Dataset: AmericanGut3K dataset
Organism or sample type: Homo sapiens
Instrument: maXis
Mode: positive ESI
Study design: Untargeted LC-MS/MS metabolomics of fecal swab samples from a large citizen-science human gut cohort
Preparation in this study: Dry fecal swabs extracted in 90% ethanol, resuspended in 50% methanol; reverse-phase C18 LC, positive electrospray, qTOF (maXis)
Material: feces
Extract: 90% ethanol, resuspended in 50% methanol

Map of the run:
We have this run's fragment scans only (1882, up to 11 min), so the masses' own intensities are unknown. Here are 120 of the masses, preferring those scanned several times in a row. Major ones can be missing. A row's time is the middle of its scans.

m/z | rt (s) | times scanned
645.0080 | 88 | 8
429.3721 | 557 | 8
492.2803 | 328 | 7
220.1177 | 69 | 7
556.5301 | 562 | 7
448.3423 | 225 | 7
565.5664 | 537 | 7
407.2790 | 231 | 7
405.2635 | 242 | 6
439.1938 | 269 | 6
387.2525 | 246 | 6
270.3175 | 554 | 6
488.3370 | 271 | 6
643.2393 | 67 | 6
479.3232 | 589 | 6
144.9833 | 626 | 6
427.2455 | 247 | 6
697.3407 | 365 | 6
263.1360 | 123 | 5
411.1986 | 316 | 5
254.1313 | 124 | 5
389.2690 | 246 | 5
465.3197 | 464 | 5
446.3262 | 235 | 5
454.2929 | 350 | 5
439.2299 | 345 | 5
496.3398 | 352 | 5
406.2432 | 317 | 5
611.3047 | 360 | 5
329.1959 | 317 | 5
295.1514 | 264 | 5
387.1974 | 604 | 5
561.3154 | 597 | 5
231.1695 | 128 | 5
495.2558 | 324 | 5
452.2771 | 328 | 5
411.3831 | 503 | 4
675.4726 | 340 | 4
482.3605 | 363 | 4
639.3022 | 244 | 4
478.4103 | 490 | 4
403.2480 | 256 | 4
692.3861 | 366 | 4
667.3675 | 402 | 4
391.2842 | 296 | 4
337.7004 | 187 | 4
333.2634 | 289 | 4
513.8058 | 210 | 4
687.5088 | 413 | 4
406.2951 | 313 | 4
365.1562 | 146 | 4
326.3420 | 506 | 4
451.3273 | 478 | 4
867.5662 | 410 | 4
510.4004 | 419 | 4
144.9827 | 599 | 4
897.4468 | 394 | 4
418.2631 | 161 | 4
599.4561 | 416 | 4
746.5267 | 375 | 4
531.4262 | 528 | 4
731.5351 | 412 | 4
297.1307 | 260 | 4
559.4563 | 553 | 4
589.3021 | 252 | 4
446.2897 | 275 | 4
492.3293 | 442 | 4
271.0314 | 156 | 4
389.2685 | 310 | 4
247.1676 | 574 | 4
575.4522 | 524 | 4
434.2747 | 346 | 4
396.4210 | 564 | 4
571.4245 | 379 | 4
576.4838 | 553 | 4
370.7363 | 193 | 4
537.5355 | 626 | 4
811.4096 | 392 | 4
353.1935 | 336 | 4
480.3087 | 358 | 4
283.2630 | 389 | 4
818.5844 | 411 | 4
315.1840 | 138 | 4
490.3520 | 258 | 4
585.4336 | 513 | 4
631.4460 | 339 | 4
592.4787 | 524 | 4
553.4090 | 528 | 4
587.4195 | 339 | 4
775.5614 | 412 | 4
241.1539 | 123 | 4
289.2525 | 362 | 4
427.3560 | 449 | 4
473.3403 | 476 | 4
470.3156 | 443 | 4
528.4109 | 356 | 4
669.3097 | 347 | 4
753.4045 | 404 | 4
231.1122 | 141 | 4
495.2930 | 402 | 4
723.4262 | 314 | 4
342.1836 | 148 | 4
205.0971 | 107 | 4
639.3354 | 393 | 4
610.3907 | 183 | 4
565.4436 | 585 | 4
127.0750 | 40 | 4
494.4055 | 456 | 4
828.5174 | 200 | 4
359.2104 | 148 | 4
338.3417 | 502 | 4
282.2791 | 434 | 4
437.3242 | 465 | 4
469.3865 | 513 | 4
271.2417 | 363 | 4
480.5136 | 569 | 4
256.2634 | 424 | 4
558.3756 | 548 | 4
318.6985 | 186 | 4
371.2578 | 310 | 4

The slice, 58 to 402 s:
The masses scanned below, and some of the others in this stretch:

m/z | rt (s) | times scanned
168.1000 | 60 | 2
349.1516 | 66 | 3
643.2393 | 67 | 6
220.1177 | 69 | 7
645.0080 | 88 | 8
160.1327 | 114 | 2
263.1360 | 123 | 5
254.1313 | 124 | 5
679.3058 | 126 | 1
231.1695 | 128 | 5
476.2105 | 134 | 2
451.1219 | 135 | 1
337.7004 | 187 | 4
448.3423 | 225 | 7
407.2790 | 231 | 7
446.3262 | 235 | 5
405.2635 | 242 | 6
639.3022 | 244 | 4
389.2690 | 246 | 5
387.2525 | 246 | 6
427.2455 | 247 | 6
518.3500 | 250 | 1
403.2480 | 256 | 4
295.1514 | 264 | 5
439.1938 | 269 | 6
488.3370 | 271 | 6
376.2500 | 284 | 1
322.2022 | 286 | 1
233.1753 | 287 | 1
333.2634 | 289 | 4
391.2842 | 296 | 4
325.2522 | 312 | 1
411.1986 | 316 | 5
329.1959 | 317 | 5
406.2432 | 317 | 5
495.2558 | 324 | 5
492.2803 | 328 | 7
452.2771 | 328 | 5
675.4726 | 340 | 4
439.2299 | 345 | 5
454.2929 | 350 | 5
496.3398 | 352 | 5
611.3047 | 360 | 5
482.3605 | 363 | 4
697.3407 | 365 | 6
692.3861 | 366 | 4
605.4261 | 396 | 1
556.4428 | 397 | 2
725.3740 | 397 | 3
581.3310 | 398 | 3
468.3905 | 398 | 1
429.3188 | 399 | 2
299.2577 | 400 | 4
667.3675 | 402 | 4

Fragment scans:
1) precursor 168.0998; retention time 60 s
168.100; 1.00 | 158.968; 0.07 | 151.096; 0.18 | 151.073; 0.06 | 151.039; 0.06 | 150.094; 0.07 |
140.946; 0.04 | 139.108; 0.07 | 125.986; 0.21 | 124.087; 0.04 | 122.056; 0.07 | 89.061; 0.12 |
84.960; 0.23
Precursor loses NH3 to 151.073. By mass alone: 151.096 C6H15O4+.

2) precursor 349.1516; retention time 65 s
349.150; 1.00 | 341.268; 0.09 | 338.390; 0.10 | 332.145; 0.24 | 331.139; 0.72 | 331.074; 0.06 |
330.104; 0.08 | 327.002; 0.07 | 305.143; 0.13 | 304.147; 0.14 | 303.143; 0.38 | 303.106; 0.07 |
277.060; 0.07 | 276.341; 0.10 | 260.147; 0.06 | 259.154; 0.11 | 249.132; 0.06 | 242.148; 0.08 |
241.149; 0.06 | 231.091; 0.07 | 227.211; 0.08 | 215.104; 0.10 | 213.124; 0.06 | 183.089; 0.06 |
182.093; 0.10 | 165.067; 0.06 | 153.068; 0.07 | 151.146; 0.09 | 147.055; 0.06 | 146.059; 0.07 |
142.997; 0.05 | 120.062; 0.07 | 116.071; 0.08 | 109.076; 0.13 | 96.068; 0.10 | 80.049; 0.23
By mass alone: 142.997 C5H3O5+, 109.076 C6H9N2+, 80.049 C5H6N+.

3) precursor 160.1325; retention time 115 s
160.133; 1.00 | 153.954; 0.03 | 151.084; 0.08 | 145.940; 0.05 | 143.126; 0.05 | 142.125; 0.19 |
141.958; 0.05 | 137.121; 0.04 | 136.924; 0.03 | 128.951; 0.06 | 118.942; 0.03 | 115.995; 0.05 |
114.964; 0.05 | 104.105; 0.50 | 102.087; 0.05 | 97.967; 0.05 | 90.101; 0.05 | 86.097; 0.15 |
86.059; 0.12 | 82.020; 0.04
Tentative composition C8H18NO2+.

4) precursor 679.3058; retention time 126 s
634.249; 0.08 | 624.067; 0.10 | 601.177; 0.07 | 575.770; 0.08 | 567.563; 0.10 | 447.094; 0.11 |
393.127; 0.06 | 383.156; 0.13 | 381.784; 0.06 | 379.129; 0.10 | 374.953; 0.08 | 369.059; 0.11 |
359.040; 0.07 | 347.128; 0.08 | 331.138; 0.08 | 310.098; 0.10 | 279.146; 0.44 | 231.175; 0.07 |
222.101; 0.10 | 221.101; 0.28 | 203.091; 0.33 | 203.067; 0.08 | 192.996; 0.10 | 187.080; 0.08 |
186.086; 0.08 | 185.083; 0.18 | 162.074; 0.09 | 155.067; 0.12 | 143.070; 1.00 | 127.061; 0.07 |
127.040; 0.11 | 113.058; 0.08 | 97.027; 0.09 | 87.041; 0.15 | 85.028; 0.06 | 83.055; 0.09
By mass alone: 143.070 C7H11O3+, 85.028 C4H5O2+.

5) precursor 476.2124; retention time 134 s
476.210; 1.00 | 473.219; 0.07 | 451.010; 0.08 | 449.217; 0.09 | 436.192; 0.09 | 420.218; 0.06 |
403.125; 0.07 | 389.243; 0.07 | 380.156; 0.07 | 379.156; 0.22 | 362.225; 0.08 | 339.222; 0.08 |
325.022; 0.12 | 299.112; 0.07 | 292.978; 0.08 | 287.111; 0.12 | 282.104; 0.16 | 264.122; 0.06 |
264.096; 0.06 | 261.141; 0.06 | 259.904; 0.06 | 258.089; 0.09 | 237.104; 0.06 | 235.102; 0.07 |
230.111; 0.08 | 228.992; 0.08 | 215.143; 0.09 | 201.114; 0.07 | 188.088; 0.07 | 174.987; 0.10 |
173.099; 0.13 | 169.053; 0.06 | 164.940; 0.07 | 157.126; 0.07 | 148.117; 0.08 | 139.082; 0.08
C20H31N5NaO7+; most likely C20H31N5O7 as [M+Na]+. No structure assigned. This ion alone may not settle the call.
Peak formulas, by exact mass:
174.987: C5H3O7+
188.088: C6H15NNaO4+
201.114: C13H15NO+•
215.143: C15H19O+
230.111: C7H17N3NaO4+
235.102: C5H16N4NaO5+
261.141: C9H22N2NaO5+
264.096: C12H17NaO5+•
282.104: C7H16N5O7+
299.112: C14H19O7+
436.192: C18H29N4NaO7+•
476.210: precursor

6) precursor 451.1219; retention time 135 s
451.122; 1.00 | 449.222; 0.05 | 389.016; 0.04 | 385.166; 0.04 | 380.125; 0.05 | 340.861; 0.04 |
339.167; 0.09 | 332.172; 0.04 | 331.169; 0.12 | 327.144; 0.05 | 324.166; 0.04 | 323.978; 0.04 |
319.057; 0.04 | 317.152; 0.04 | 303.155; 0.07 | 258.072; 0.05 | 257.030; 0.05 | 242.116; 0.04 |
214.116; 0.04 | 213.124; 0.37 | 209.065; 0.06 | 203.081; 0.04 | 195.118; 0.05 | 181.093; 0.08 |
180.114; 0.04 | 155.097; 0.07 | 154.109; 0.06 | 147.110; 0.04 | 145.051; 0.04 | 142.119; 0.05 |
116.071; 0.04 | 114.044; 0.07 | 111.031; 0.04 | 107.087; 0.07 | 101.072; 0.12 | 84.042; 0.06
By mass alone: 154.109 C6H12N5+, 116.071 C5H10NO2+.

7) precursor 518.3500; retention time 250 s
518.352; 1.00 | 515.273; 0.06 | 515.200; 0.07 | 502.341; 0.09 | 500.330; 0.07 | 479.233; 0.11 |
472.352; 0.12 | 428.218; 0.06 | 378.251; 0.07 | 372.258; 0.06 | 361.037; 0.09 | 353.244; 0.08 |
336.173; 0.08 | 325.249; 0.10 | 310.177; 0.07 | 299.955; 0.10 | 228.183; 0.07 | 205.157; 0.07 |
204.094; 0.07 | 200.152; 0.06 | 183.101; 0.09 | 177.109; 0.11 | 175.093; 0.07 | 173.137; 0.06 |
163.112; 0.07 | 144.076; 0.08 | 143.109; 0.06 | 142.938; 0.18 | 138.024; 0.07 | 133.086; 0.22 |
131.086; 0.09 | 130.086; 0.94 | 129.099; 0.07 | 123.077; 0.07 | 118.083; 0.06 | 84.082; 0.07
By mass alone: 163.112 C11H15O+, 133.086 C6H13O3+, 130.086 C6H12NO2+. Possible markers: 133.086 (polyethylene glycol unit).

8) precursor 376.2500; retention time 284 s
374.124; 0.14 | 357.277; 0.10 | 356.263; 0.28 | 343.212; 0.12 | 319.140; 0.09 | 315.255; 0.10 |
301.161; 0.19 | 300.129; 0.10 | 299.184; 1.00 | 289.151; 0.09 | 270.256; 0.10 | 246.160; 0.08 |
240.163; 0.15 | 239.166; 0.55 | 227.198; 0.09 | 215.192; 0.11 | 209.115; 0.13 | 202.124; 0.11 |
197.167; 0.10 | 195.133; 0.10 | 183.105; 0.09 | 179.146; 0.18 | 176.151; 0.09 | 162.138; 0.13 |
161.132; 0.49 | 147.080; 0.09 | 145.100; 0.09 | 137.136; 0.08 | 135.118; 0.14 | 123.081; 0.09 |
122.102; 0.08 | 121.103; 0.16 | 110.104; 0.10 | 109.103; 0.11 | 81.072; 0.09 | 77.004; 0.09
By mass alone: 161.132 C12H17+, 145.100 C11H13+.

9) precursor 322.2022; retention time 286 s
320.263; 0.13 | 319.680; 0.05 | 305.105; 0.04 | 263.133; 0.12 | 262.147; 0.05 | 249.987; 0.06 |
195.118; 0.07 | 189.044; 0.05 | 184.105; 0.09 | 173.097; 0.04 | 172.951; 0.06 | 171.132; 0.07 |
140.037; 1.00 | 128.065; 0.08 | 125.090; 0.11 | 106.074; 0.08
Tentative composition C18H28NO4+. A better scan would help confirm this. Much of the strong signal is not assigned to this ion.

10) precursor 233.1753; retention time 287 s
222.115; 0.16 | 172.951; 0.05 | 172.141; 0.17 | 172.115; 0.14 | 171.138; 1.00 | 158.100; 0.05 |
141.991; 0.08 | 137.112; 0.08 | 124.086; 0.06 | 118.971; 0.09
C12H25O4+; most likely C12H24O4 as [M+H]+. No structure assigned. Class: Fatty Acyls. A better scan would help confirm this.
Possible structures for C12H24O4 [M+H]+ (probability):
2-(2-hydroxyethoxy)ethyl octanoate, CCCCCCCC(=O)OCCOCCO: 23%
2-(2-hydroxyethoxy)ethyl 2-ethylhexanoate, CCCCC(CC)C(=O)OCCOCCO: 9%
CCCC(CCC)C(=O)OCCOCCO (in silico): 4%
something else: 64%
Peak formulas, by exact mass:
171.138: C10H19O2+

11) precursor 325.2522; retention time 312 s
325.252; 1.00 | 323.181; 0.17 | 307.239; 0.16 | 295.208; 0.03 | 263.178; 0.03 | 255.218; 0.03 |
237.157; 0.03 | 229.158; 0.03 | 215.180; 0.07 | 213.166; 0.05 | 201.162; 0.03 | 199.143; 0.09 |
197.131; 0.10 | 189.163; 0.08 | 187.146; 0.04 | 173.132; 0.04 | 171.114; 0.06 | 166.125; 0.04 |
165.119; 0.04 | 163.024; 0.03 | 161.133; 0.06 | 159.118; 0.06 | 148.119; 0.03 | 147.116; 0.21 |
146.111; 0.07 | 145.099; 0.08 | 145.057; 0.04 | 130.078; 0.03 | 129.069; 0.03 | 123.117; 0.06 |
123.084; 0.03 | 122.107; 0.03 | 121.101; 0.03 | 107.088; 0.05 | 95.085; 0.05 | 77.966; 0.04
Tentative composition C23H33O+. May be an in-source fragment.

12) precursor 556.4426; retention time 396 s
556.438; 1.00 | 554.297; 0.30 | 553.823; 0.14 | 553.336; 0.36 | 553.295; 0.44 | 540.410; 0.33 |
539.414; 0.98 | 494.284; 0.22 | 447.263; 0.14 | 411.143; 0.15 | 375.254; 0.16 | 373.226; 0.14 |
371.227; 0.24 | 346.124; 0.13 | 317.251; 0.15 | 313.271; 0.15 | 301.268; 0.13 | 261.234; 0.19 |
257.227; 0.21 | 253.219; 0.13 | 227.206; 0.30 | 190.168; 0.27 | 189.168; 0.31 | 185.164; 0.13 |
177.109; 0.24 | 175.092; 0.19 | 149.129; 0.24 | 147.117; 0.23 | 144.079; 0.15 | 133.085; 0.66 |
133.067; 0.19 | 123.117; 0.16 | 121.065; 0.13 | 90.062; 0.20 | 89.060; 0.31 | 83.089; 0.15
Tentative composition C28H62NO9+.

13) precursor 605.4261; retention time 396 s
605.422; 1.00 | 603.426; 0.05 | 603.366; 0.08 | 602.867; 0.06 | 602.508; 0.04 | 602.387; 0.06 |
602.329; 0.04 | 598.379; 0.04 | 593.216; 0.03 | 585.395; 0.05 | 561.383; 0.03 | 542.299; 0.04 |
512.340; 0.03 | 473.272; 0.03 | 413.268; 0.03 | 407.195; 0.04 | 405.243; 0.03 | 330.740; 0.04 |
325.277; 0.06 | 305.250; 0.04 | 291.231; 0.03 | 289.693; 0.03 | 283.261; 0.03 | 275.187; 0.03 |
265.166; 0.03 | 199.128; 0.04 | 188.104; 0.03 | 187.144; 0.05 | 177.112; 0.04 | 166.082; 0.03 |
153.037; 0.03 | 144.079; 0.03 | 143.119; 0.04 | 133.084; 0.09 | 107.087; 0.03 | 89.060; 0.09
Tentative composition C30H62NaO10+. A better scan would help confirm this.

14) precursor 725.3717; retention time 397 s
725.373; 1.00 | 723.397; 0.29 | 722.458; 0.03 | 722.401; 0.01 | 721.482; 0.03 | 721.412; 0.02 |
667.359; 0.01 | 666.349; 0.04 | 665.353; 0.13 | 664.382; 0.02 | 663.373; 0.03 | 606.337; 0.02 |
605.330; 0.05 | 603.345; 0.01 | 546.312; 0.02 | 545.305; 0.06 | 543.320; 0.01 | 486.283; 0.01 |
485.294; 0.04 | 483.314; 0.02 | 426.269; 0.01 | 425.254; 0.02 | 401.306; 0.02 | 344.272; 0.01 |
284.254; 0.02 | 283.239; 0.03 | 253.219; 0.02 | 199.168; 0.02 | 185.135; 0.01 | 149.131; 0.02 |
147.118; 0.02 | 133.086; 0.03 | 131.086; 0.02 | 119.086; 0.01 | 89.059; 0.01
Tentative composition C35H58NaO14+. A better scan would help confirm this.

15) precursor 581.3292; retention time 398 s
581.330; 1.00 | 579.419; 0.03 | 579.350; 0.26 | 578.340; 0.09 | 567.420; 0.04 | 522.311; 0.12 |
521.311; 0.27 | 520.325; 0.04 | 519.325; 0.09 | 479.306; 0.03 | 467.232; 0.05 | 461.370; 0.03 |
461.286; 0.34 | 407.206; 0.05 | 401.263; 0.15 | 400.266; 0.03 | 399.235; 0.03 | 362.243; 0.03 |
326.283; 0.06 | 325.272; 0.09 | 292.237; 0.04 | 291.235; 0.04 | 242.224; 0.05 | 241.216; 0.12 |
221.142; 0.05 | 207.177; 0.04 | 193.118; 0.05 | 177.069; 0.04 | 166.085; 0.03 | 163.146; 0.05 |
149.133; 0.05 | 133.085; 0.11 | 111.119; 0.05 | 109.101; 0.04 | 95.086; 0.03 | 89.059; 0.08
Tentative composition C31H49O10+. A better scan would help confirm this.

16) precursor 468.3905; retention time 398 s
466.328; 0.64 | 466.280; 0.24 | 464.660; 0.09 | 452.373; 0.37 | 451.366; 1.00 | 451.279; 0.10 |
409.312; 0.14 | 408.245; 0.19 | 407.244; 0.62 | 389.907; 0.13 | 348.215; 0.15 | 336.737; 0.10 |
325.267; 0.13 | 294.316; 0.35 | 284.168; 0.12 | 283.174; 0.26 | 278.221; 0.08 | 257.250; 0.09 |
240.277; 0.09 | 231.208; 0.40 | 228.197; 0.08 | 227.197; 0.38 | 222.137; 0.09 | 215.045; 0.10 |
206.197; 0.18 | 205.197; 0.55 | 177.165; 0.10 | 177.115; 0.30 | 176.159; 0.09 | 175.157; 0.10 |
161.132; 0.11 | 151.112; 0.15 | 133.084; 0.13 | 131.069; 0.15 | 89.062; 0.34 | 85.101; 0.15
Tentative composition C24H54NO7+. A better scan would help confirm this.

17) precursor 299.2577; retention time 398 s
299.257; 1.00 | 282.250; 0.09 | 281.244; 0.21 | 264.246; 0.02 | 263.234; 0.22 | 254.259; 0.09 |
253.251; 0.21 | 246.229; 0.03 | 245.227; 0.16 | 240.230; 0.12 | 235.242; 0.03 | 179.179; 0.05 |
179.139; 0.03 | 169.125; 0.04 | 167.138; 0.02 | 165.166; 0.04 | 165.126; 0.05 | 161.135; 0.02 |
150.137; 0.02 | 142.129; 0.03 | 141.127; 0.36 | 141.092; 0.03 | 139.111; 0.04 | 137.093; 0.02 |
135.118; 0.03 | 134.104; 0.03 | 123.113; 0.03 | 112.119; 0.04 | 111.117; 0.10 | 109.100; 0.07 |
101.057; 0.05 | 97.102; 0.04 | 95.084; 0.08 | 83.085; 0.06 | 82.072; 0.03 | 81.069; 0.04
The ion is C18H35O3+. A better scan would help confirm this.

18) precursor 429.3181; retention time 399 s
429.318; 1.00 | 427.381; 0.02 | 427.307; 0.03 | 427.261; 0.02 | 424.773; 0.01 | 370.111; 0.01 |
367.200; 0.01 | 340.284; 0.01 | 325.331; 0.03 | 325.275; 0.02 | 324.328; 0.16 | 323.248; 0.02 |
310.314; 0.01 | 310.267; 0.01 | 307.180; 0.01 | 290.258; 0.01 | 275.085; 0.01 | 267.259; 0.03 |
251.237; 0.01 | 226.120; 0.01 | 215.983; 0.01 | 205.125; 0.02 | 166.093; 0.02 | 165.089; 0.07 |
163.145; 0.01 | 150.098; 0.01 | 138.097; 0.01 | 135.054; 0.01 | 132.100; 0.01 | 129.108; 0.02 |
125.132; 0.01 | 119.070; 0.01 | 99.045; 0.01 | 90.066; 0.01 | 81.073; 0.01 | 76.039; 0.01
Tentative composition C22H46NaO6+. This ion alone may not settle the call.

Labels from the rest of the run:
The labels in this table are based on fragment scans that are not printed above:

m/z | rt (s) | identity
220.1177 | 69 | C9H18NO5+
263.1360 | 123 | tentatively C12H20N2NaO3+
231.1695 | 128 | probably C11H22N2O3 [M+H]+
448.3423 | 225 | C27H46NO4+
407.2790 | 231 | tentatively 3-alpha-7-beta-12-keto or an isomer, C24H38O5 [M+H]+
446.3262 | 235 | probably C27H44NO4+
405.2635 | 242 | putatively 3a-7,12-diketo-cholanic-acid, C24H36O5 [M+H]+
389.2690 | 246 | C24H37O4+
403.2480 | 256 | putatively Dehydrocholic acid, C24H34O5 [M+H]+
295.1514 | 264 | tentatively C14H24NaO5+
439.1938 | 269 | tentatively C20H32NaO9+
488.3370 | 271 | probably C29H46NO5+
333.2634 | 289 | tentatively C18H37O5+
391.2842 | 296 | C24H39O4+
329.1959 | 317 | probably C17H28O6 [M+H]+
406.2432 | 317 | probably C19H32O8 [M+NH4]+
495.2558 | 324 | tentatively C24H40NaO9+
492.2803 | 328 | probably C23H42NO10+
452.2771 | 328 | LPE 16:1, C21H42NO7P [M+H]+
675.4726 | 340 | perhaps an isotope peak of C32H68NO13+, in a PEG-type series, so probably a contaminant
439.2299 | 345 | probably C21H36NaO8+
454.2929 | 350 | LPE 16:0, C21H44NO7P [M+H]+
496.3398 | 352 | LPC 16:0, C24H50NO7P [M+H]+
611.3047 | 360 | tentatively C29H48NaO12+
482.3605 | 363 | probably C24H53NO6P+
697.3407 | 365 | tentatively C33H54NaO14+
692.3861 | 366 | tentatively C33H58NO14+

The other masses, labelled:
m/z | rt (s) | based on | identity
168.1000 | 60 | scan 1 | unassigned
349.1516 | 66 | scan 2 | unassigned
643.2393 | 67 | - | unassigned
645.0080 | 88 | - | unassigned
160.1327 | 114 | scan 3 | tentatively C8H18NO2+
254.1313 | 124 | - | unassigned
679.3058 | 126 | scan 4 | unassigned
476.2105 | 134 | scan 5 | probably C20H31N5O7 [M+Na]+
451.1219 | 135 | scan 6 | unassigned
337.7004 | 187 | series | likely an ethoxylated polymer, one of a series with steps of C2H4O
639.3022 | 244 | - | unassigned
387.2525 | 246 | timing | probably [M+H-H2O]+ of the molecule that gives 405.2635 (putatively 3a-7,12-diketo-cholanic-acid)
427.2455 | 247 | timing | probably [M+Na]+ of the molecule that gives 405.2635 (putatively 3a-7,12-diketo-cholanic-acid)
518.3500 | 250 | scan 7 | unassigned
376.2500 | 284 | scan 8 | unassigned
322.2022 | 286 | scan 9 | tentatively C18H28NO4+ (the spectrum may be mixed)
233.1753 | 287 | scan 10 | probably C12H24O4 [M+H]+
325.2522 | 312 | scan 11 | tentatively C23H33O+
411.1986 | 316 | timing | probably [M+Na]+ of the molecule that gives 406.2432 (C19H32O8)
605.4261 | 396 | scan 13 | tentatively C30H62NaO10+
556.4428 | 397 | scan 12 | tentatively C28H62NO9+
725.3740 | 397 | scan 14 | tentatively C35H58NaO14+
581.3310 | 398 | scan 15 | tentatively C31H49O10+
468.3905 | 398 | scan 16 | tentatively C24H54NO7+
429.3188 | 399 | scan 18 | tentatively C22H46NaO6+
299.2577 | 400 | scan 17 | probably C18H35O3+
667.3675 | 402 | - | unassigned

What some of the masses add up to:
- At 242 s, 3 masses probably come from one molecule, putatively 3a-7,12-diketo-cholanic-acid (C24H36O5): 405.2635 [M+H]+, 427.2455 [M+Na]+ and 387.2525 [M+H-H2O]+.
- At 317 s, 2 masses probably come from one molecule, C19H32O8: 406.2432 [M+NH4]+ and 411.1986 [M+Na]+.